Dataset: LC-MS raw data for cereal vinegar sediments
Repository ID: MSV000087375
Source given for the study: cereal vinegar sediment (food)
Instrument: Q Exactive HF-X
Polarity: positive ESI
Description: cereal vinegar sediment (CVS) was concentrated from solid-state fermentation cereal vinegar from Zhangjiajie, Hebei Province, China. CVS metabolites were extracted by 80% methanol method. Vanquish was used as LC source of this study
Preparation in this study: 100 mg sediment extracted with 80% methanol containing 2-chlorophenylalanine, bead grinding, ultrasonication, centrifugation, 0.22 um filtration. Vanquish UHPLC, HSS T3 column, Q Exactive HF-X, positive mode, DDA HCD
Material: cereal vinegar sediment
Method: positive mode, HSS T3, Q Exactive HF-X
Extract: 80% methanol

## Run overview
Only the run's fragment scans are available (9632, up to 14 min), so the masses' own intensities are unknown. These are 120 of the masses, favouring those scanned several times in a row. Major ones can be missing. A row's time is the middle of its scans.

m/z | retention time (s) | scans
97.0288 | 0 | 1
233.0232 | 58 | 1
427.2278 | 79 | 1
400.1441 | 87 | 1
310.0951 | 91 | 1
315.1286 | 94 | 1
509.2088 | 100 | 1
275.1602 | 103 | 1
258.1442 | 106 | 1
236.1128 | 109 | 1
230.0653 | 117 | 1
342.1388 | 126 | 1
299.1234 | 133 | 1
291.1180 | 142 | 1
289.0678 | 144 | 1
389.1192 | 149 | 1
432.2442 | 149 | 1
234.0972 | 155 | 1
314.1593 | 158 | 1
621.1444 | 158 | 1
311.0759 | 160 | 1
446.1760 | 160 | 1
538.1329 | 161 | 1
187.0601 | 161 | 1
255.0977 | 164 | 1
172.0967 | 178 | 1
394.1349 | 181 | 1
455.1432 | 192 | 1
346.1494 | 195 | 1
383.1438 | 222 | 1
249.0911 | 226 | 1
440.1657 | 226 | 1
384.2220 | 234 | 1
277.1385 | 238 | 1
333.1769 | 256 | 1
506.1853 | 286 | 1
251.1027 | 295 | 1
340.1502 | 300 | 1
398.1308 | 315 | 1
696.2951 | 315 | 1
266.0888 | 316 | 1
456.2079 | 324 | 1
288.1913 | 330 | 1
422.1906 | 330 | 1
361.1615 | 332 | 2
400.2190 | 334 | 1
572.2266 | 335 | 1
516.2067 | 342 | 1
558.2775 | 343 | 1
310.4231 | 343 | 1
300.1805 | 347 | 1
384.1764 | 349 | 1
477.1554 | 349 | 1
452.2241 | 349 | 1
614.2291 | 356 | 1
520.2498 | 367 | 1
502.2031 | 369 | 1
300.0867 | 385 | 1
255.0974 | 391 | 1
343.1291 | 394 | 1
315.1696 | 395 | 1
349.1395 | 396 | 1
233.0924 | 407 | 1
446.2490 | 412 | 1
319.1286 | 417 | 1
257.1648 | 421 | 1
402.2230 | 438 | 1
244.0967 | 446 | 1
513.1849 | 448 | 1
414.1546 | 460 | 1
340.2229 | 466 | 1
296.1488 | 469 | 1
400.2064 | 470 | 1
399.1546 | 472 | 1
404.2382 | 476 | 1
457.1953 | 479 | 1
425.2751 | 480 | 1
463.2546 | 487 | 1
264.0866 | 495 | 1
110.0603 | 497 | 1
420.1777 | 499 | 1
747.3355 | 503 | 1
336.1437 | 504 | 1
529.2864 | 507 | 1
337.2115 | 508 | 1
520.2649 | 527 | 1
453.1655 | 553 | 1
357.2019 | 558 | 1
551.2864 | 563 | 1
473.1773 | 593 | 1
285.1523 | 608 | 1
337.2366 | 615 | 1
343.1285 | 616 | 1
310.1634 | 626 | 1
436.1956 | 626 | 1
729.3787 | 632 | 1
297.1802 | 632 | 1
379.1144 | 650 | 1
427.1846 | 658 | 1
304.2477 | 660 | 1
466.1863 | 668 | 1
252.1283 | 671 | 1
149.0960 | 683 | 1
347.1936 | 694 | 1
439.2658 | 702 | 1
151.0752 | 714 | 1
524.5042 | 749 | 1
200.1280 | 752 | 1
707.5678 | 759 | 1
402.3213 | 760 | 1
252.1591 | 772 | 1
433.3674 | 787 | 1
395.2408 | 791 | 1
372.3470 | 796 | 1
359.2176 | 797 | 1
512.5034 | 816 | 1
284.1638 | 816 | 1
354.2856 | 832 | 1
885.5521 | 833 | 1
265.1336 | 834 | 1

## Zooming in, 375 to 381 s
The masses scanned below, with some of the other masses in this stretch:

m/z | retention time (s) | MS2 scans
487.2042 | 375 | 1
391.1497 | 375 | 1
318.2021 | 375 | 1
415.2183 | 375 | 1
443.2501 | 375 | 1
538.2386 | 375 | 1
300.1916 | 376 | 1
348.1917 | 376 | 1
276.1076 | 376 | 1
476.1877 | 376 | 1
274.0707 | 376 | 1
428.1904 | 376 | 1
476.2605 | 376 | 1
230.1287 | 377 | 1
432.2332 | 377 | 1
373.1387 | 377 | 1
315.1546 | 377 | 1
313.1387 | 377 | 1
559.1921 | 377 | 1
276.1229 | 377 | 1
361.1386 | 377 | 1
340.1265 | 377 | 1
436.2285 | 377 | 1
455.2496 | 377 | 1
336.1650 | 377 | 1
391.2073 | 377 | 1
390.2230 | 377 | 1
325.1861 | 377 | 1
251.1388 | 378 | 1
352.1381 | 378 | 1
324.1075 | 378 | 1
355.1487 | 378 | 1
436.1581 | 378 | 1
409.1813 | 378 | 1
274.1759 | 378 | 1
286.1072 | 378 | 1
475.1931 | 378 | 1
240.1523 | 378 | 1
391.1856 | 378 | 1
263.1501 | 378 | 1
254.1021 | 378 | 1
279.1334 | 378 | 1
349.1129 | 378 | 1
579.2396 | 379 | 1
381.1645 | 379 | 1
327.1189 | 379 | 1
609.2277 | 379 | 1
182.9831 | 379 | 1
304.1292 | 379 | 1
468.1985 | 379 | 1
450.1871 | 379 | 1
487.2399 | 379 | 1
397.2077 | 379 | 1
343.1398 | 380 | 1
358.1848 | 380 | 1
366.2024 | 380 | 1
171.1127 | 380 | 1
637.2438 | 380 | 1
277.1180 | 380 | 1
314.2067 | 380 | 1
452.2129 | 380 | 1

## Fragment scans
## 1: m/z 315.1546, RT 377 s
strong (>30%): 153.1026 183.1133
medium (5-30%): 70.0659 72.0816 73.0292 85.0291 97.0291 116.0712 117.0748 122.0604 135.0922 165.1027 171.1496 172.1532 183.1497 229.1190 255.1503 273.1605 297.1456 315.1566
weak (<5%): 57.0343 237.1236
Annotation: C14H23N2O6+; most likely C14H22N2O6 as [M+H]+. No structure assigned.
Assigned peaks:
315.1566: precursor
297.1456: C14H21N2O5+ (loss of H2O)
237.1236: C12H17N2O3+ (loss of C2H6O3)
229.1190: C10H17N2O4+ (loss of C4H6O2)
183.1497: C10H19N2O+ (loss of C4H4O5)
183.1133: C9H15N2O2+ (loss of C5H8O4)
171.1496: C9H19N2O+ (loss of C5H4O5)
165.1027: C9H13N2O+ (loss of C5H10O5)
153.1026: C8H13N2O+ (loss of C6H10O5)
135.0922: C8H11N2+ (loss of C6H12O6)
122.0604: C7H8NO+ (loss of C7H15NO5)
116.0712: C5H10NO2+ (loss of C9H13NO4)
97.0291: C5H5O2+
85.0291: C4H5O2+
73.0292: C3H5O2+
72.0816: C4H10N+
70.0659: C4H8N+
57.0343: C3H5O+

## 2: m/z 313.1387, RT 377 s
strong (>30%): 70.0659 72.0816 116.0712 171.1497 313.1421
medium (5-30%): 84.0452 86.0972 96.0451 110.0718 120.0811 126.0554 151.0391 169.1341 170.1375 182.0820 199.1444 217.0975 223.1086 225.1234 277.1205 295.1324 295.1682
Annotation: C14H21N2O6+; most likely C14H20N2O6 as [M+H]+. No structure assigned.
Assigned peaks:
313.1421: precursor
277.1205: C14H17N2O4+ (loss of 2 H2O)
223.1086: C11H15N2O3+ (loss of C3H6O3)
217.0975: C12H13N2O2+
199.1444: C10H19N2O2+ (loss of C4H2O4)
182.0820: C9H12NO3+ (loss of C5H9NO3)
169.1341: C9H17N2O+ (loss of C5H4O5)
151.0391: C8H7O3+ (loss of C6H14N2O3)
126.0554: C6H8NO2+ (loss of C8H13NO4)
120.0811: C8H10N+ (loss of C6H11NO6)
116.0712: C5H10NO2+ (loss of C9H11NO4)
96.0451: C5H6NO+
86.0972: C5H12N+
84.0452: C4H6NO+
72.0816: C4H10N+
70.0659: C4H8N+

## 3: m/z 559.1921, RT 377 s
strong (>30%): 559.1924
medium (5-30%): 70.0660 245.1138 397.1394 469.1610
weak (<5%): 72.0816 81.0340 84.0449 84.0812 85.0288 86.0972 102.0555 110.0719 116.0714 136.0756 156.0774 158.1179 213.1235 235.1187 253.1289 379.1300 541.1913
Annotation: Mass differences fit C6H12O6 to 379.1300. Fragments with one fitting formula: 158.1179 C8H16NO2+, 156.0774 C6H10N3O2+, 116.0714 C5H10NO2+, 110.0719 C5H8N3+, 102.0555 C4H8NO2+, 86.0972 C5H12N+, 85.0288 C4H5O2+, 84.0812 C5H10N+, 84.0449 C4H6NO+, 81.0340 C5H5O+, 72.0816 C4H10N+. Possible markers: 110.0719 (histidine immonium), 86.0972 (leucine or isoleucine immonium), 84.0449 (glutamate or glutamine fragment).

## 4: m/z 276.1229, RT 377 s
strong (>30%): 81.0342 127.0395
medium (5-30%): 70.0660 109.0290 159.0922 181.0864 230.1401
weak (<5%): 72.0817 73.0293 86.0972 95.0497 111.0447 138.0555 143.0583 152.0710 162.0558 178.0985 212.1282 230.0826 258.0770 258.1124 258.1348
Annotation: Best ion formula, uncertain: C15H18NO4+.
Assigned peaks:
181.0864: C10H13O3+ (loss of C5H5NO)
127.0395: C6H7O3+ (loss of C9H11NO)
109.0290: C6H5O2+ (loss of C9H13NO2)
86.0972: C5H12N+ (loss of C10H6O4)
81.0342: C5H5O+ (loss of C10H13NO3)
70.0660: C4H8N+

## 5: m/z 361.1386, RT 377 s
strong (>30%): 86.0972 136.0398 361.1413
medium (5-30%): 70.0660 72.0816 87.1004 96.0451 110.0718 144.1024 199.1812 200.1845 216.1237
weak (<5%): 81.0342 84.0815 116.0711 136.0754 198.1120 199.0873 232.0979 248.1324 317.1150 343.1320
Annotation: Best ion formula, uncertain: C18H21N2O6+.
Assigned peaks:
361.1413: precursor
317.1150: C16H17N2O5+ (loss of C2H4O)
232.0979: C13H14NO3+ (loss of C5H7NO3)
144.1024: C7H14NO2+
136.0754: C8H10NO+
136.0398: C7H6NO2+
116.0711: C5H10NO2+
96.0451: C5H6NO+
86.0972: C5H12N+
81.0342: C5H5O+
72.0816: C4H10N+
70.0660: C4H8N+

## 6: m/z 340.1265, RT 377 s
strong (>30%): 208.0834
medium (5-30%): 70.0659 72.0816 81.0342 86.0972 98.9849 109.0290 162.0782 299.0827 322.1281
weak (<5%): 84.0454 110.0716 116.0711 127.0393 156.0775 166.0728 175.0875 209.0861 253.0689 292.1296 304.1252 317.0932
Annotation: Fragments with one fitting formula: 162.0782 C7H8N5+, 109.0290 C6H5O2+, 86.0972 C5H12N+, 81.0342 C5H5O+, 72.0816 C4H10N+, 70.0659 C4H8N+.

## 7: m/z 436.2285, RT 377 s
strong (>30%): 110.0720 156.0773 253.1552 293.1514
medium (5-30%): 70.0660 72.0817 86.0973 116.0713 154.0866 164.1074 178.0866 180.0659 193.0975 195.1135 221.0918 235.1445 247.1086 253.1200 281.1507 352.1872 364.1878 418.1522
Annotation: Best ion formula, uncertain: C18H34N3O9+. This ion alone may not settle the call.
Assigned peaks:
364.1878: C18H26N3O5+
352.1872: C17H26N3O5+
293.1514: C15H21N2O4+
253.1552: C13H21N2O3+ (loss of C5H13NO6)
235.1445: C13H19N2O2+
195.1135: C10H15N2O2+
193.0975: C10H13N2O2+
180.0659: C9H10NO3+
178.0866: C10H12NO2+
164.1074: C10H14NO+
156.0773: C6H10N3O2+
154.0866: C8H12NO2+
116.0713: C5H10NO2+
110.0720: C5H8N3+
86.0973: C5H12N+
72.0817: C4H10N+
70.0660: C4H8N+

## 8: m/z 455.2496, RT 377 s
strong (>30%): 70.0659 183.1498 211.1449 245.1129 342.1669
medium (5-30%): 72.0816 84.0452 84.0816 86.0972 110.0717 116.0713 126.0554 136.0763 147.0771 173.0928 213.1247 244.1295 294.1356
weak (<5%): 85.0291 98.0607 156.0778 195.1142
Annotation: C21H35N4O7+; most likely C21H34N4O7 as [M+H]+. No structure assigned. Likely class: Polypeptides.
Assigned peaks:
342.1669: C15H24N3O6+ (loss of C6H11NO)
294.1356: C15H20NO5+ (loss of C6H15N3O2)
244.1295: C10H18N3O4+
213.1247: C10H17N2O3+
211.1449: C11H19N2O2+
195.1142: C10H15N2O2+
183.1498: C10H19N2O+
173.0928: C7H13N2O3+
156.0778: C6H10N3O2+
147.0771: C5H11N2O3+
136.0763: C8H10NO+
126.0554: C6H8NO2+
116.0713: C5H10NO2+
110.0717: C5H8N3+
98.0607: C5H8NO+
86.0972: C5H12N+
85.0291: C4H5O2+
84.0816: C5H10N+
84.0452: C4H6NO+
72.0816: C4H10N+
70.0659: C4H8N+

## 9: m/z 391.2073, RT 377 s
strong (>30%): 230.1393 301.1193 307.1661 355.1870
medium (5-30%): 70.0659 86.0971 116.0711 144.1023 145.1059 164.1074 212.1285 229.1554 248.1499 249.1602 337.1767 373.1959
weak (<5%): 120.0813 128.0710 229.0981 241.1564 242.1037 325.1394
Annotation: C17H31N2O8+; most likely C17H30N2O8 as [M+H]+. No structure assigned. Likely class: Carboxylic acids and derivatives.
Chance of each structure for C17H30N2O8 [M+H]+:
CC(C)CC(NCC(=O)C(O)C(O)C(O)CO)C(=O)N1CCCC1C(=O)O (in silico) 0.15
none of these 0.85
Assigned peaks:
355.1870: C17H27N2O6+ (loss of 2 H2O)
337.1767: C17H25N2O5+ (loss of 3 H2O)
307.1661: C16H23N2O4+
249.1602: C14H21N2O2+
248.1499: C11H22NO5+ (loss of C6H9NO3)
242.1037: C11H16NO5+ (loss of C6H15NO3)
241.1564: C12H21N2O3+ (loss of C5H10O5)
230.1393: C11H20NO4+ (loss of C6H11NO4)
229.1554: C11H21N2O3+ (loss of C6H10O5)
212.1285: C11H18NO3+ (loss of C6H13NO5)
164.1074: C10H14NO+
144.1023: C7H14NO2+
128.0710: C6H10NO2+
116.0711: C5H10NO2+
86.0971: C5H12N+
70.0659: C4H8N+

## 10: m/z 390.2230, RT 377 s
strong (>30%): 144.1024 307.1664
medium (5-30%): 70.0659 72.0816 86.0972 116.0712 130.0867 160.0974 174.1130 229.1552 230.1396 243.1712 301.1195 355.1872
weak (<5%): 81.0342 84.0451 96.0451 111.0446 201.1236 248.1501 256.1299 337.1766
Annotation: Ion formula C17H32N3O7+; adduct and structure open.
Assigned peaks:
355.1872: C17H27N2O6+ (loss of H2O + NH3)
307.1664: C16H23N2O4+
256.1299: C11H18N3O4+ (loss of C6H14O3)
243.1712: C12H23N2O3+ (loss of C5H9NO4)
230.1396: C11H20NO4+ (loss of C6H12N2O3)
229.1552: C11H21N2O3+ (loss of C6H11NO4)
201.1236: C9H17N2O3+ (loss of C8H15NO4)
174.1130: C8H16NO3+
160.0974: C7H14NO3+
144.1024: C7H14NO2+
130.0867: C6H12NO2+
116.0712: C5H10NO2+
111.0446: C6H7O2+
86.0972: C5H12N+
84.0451: C4H6NO+
81.0342: C5H5O+
72.0816: C4H10N+
70.0659: C4H8N+

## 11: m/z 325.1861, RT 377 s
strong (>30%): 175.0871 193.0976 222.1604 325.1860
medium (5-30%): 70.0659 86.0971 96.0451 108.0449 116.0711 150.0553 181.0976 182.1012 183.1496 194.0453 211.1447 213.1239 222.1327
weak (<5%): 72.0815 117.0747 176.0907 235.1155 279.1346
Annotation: Best ion formula, uncertain: C15H25N4O4+.
Assigned peaks:
325.1860: precursor
222.1604: C12H20N3O+ (loss of C3H5NO3)
213.1239: C10H17N2O3+ (loss of C5H8N2O)
211.1447: C11H19N2O2+ (loss of C4H6N2O2)
194.0453: C9H8NO4+ (loss of C6H17N3)
193.0976: C10H13N2O2+ (loss of C5H12N2O2)
183.1496: C10H19N2O+ (loss of C5H6N2O3)
181.0976: C9H13N2O2+ (loss of C6H12N2O2)
175.0871: C10H11N2O+ (loss of C5H14N2O3)
150.0553: C8H8NO2+ (loss of C7H17N3O2)
116.0711: C5H10NO2+
108.0449: C6H6NO+
96.0451: C5H6NO+
86.0971: C5H12N+
72.0815: C4H10N+
70.0659: C4H8N+

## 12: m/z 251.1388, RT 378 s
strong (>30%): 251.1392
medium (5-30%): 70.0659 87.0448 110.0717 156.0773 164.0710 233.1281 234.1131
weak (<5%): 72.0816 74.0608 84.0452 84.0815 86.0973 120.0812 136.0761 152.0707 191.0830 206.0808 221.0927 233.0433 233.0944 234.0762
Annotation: Ion formula C13H19N2O3+; adduct and structure open.
Assigned peaks:
251.1392: precursor
234.1131: C13H16NO3+ (loss of NH3)
221.0927: C11H13N2O3+ (loss of C2H6)
191.0830: C10H11N2O2+ (loss of C3H8O)
164.0710: C9H10NO2+ (loss of C4H9NO)
152.0707: C8H10NO2+ (loss of C5H9NO)
136.0761: C8H10NO+ (loss of C5H9NO2)
120.0812: C8H10N+ (loss of C5H9NO3)
87.0448: C4H7O2+ (loss of C9H12N2O)
86.0973: C5H12N+ (loss of C8H7NO3)
84.0815: C5H10N+ (loss of C8H9NO3)
84.0452: C4H6NO+ (loss of C9H13NO2)
74.0608: C3H8NO+ (loss of C10H11NO2)
72.0816: C4H10N+ (loss of C9H9NO3)
70.0659: C4H8N+ (loss of C9H11NO3)

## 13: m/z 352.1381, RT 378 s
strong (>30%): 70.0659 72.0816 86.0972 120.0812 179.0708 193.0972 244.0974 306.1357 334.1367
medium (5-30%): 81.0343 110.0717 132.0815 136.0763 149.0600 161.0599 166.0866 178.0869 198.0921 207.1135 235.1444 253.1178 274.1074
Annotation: Mass differences fit C8H13NO5 to 149.0600. Fragments with one fitting formula: 136.0763 C8H10NO+, 132.0815 C9H10N+, 120.0812 C8H10N+, 110.0717 C5H8N3+, 86.0972 C5H12N+, 81.0343 C5H5O+, 72.0816 C4H10N+, 70.0659 C4H8N+. Possible markers: 136.0763 (tyrosine immonium), 120.0812 (phenylalanine immonium), 110.0717 (histidine immonium).

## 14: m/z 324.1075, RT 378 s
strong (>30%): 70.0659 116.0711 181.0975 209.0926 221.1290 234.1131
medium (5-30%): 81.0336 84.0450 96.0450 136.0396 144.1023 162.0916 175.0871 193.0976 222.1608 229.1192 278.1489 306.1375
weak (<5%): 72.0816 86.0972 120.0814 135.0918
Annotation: Fragments with one fitting formula: 162.0916 C10H12NO+, 144.1023 C7H14NO2+, 116.0711 C5H10NO2+, 96.0450 C5H6NO+, 84.0450 C4H6NO+, 81.0336 C5H5O+, 70.0659 C4H8N+. Possible markers: 70.0659 (proline immonium).

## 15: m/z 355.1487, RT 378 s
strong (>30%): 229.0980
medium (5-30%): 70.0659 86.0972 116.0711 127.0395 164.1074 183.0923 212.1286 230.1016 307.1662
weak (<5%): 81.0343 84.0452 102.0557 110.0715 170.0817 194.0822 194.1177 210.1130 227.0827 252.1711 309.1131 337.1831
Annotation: Fragments with one fitting formula: 164.1074 C10H14NO+, 127.0395 C6H7O3+, 116.0711 C5H10NO2+, 86.0972 C5H12N+, 70.0659 C4H8N+. Candidate ion formulas, none certain: C16H23N2O7+, score 0.40.

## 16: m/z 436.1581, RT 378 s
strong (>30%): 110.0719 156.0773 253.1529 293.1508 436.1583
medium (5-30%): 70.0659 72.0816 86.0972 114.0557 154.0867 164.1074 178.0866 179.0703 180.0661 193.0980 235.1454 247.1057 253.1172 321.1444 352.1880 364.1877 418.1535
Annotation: Fragments with one fitting formula: 164.1074 C10H14NO+, 156.0773 C6H10N3O2+, 154.0867 C8H12NO2+, 114.0557 C5H8NO2+, 110.0719 C5H8N3+, 86.0972 C5H12N+, 72.0816 C4H10N+, 70.0659 C4H8N+. Possible markers: 110.0719 (histidine immonium), 70.0659 (proline immonium).

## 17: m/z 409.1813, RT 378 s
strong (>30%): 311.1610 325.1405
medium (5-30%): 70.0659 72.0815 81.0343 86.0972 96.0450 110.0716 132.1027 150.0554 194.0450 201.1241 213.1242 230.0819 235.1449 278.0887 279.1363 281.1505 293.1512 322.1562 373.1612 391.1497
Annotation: Mass differences fit 2 H2O to 373.1612. Candidate ion formulas, none certain: C16H29N2O10+, score 0.75. If right, neutral C16H28N2O10, [M+H]+. If C16H29N2O10+: assigned ions: 373.1612 C16H25N2O8+, 325.1405 C15H21N2O6+, 311.1610 C15H23N2O5+, 293.1512 C15H21N2O4+, 281.1505 C14H21N2O4+, 278.0887 C10H16NO8+, 235.1449 C13H19N2O2+, 230.0819 C13H12NO3+, 213.1242 C10H17N2O3+, 201.1241 C9H17N2O3+, 194.0450 C9H8NO4+, 150.0554 C8H8NO2+, 132.1027 C6H14NO2+, 96.0450 C5H6NO+, 86.0972 C5H12N+, 81.0343 C5H5O+, 72.0815 C4H10N+, 70.0659 C4H8N+.

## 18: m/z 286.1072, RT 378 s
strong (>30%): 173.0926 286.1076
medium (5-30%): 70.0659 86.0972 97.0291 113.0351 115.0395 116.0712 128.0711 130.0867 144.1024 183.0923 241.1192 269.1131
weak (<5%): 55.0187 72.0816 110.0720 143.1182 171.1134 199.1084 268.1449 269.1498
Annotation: Best ion formula, uncertain: C16H16NO4+. The call may need more than this one scan.

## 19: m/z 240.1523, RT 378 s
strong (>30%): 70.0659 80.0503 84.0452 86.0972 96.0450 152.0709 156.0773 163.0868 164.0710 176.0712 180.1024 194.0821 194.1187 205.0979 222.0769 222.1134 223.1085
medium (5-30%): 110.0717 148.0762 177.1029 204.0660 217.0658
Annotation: Fragments with one fitting formula: 110.0717 C5H8N3+, 86.0972 C5H12N+, 80.0503 C5H6N+, 70.0659 C4H8N+. Possible markers: 110.0717 (histidine immonium), 86.0972 (leucine or isoleucine immonium), 70.0659 (proline immonium).

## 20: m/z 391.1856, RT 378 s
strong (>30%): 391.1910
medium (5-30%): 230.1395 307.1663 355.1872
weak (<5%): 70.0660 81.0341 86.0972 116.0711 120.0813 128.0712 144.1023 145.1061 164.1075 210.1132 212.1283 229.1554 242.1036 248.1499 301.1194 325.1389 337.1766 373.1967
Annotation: Fragments with one fitting formula: 164.1075 C10H14NO+, 144.1023 C7H14NO2+, 116.0711 C5H10NO2+, 86.0972 C5H12N+, 70.0660 C4H8N+. Candidate ion formulas, none certain: C20H27N2O6+, score 0.23.

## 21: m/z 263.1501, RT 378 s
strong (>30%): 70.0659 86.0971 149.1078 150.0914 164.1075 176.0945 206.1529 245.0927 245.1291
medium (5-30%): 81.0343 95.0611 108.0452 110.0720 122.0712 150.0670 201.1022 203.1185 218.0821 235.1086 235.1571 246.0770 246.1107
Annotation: Mass differences fit CO to 235.1571. Fragments with one fitting formula: 164.1075 C10H14NO+, 149.1078 C9H13N2+, 110.0720 C5H8N3+, 108.0452 C6H6NO+, 95.0611 C5H7N2+, 86.0971 C5H12N+, 70.0659 C4H8N+. Possible markers: 110.0720 (histidine immonium), 86.0971 (leucine or isoleucine immonium), 70.0659 (proline immonium).

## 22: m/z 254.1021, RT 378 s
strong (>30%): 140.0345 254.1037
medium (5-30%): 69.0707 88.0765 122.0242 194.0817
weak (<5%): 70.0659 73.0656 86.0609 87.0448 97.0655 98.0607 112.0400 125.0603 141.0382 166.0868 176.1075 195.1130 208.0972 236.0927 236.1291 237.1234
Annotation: C12H16NO5+; most likely C12H15NO5 as [M+H]+. No structure assigned.
Assigned peaks:
254.1037: precursor
236.0927: C12H14NO4+ (loss of H2O)
194.0817: C10H12NO3+ (loss of C2H4O2)
176.1075: C11H14NO+ (loss of CH2O4)
166.0868: C9H12NO2+ (loss of C3H4O3)
140.0345: C6H6NO3+ (loss of C6H10O2)
122.0242: C6H4NO2+ (loss of C6H12O3)
88.0765: C4H10NO+ (loss of C8H6O4)
69.0707: C5H9+ (loss of C7H7NO5)

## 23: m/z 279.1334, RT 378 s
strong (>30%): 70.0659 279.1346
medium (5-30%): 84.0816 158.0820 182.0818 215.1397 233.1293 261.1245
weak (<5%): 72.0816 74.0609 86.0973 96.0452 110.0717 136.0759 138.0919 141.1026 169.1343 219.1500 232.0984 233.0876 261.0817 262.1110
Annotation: Ion formula C14H19N2O4+; adduct and structure open. Likely class: Carboxylic acids and derivatives. This scan alone may not settle the call.
Assigned peaks:
279.1346: precursor
261.1245: C14H17N2O3+ (loss of H2O)
233.1293: C13H17N2O2+ (loss of CH2O2)
182.0818: C9H12NO3+ (loss of C5H7NO)
158.0820: C7H12NO3+ (loss of C7H7NO)
84.0816: C5H10N+ (loss of C9H9NO4)
70.0659: C4H8N+

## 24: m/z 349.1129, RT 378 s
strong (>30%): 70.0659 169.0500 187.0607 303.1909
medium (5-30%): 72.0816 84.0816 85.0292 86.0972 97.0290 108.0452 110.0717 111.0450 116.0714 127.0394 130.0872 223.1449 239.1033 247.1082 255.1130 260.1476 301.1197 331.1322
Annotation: Mass differences fit C6H10O5 to 187.0607, C6H12O6 to 169.0500. Fragments with one fitting formula: 130.0872 C6H12NO2+, 127.0394 C6H7O3+, 116.0714 C5H10NO2+, 111.0450 C6H7O2+, 110.0717 C5H8N3+, 108.0452 C6H6NO+, 97.0290 C5H5O2+, 86.0972 C5H12N+, 85.0292 C4H5O2+, 84.0816 C5H10N+, 72.0816 C4H10N+, 70.0659 C4H8N+. Possible markers: 110.0717 (histidine immonium), 86.0972 (leucine or isoleucine immonium), 70.0659 (proline immonium).

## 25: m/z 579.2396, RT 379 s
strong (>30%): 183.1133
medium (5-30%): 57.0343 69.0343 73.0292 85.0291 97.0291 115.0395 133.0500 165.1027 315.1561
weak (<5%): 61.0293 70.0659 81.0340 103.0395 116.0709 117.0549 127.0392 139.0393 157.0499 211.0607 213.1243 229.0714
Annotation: Candidate ion formulas, none certain: C24H39N2O14+, score 0.53. If C24H39N2O14+: fragment formulas: 315.1561 C14H23N2O6+, 211.0607 C10H11O5+, 183.1133 C9H15N2O2+, 165.1027 C9H13N2O+, 157.0499 C7H9O4+, 133.0500 C5H9O4+, 115.0395 C5H7O3+, 97.0291 C5H5O2+, 85.0291 C4H5O2+, 73.0292 C3H5O2+, 69.0343 C4H5O+, 57.0343 C3H5O+.

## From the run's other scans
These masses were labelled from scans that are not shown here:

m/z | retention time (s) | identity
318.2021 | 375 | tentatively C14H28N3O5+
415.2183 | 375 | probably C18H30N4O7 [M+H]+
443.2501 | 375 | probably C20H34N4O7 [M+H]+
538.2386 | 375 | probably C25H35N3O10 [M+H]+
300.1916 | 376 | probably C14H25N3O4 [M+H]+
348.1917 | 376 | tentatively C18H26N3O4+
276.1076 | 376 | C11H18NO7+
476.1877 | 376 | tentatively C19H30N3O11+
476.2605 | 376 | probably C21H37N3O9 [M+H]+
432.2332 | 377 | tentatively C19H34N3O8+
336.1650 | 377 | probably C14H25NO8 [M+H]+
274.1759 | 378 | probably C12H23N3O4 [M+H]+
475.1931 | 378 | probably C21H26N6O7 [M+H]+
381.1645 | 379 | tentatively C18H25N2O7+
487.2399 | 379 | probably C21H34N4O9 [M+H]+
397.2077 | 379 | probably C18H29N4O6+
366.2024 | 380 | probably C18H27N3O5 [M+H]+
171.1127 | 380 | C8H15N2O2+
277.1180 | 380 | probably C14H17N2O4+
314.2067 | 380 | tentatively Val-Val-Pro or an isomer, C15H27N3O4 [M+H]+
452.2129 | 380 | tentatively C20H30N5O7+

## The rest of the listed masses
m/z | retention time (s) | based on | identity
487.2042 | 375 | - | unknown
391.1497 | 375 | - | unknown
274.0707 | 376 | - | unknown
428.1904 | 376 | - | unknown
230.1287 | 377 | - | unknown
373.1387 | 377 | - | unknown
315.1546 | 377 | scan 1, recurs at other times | probably C14H22N2O6 [M+H]+ (perhaps background, or a peak's tail)
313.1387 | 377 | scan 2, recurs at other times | probably C14H20N2O6 [M+H]+ (perhaps background, or a peak's tail)
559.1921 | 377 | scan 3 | unknown
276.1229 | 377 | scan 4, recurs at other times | tentatively C15H18NO4+ (perhaps background, or a peak's tail)
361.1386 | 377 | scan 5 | tentatively C18H21N2O6+
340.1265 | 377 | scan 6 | unknown
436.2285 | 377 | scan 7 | tentatively C18H34N3O9+
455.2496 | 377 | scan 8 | probably C21H34N4O7 [M+H]+
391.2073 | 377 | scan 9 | probably C17H30N2O8 [M+H]+
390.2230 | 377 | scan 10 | C17H32N3O7+
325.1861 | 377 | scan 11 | tentatively C15H25N4O4+
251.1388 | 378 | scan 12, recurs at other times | C13H19N2O3+ (perhaps background, or a peak's tail)
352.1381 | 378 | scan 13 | unknown
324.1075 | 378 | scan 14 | unknown
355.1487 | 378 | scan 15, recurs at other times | unknown (perhaps background, or a peak's tail)
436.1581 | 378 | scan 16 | unknown
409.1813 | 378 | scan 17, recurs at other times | unknown (perhaps background, or a peak's tail)
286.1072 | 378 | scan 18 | tentatively C16H16NO4+
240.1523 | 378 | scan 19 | unknown
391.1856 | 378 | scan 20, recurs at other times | unknown (perhaps background, or a peak's tail)
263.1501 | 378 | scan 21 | unknown
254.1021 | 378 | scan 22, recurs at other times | probably C12H15NO5 [M+H]+ (perhaps background, or a peak's tail)
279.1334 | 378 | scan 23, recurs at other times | probably C14H19N2O4+ (perhaps background, or a peak's tail)
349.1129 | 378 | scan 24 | unknown
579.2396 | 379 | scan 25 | unknown
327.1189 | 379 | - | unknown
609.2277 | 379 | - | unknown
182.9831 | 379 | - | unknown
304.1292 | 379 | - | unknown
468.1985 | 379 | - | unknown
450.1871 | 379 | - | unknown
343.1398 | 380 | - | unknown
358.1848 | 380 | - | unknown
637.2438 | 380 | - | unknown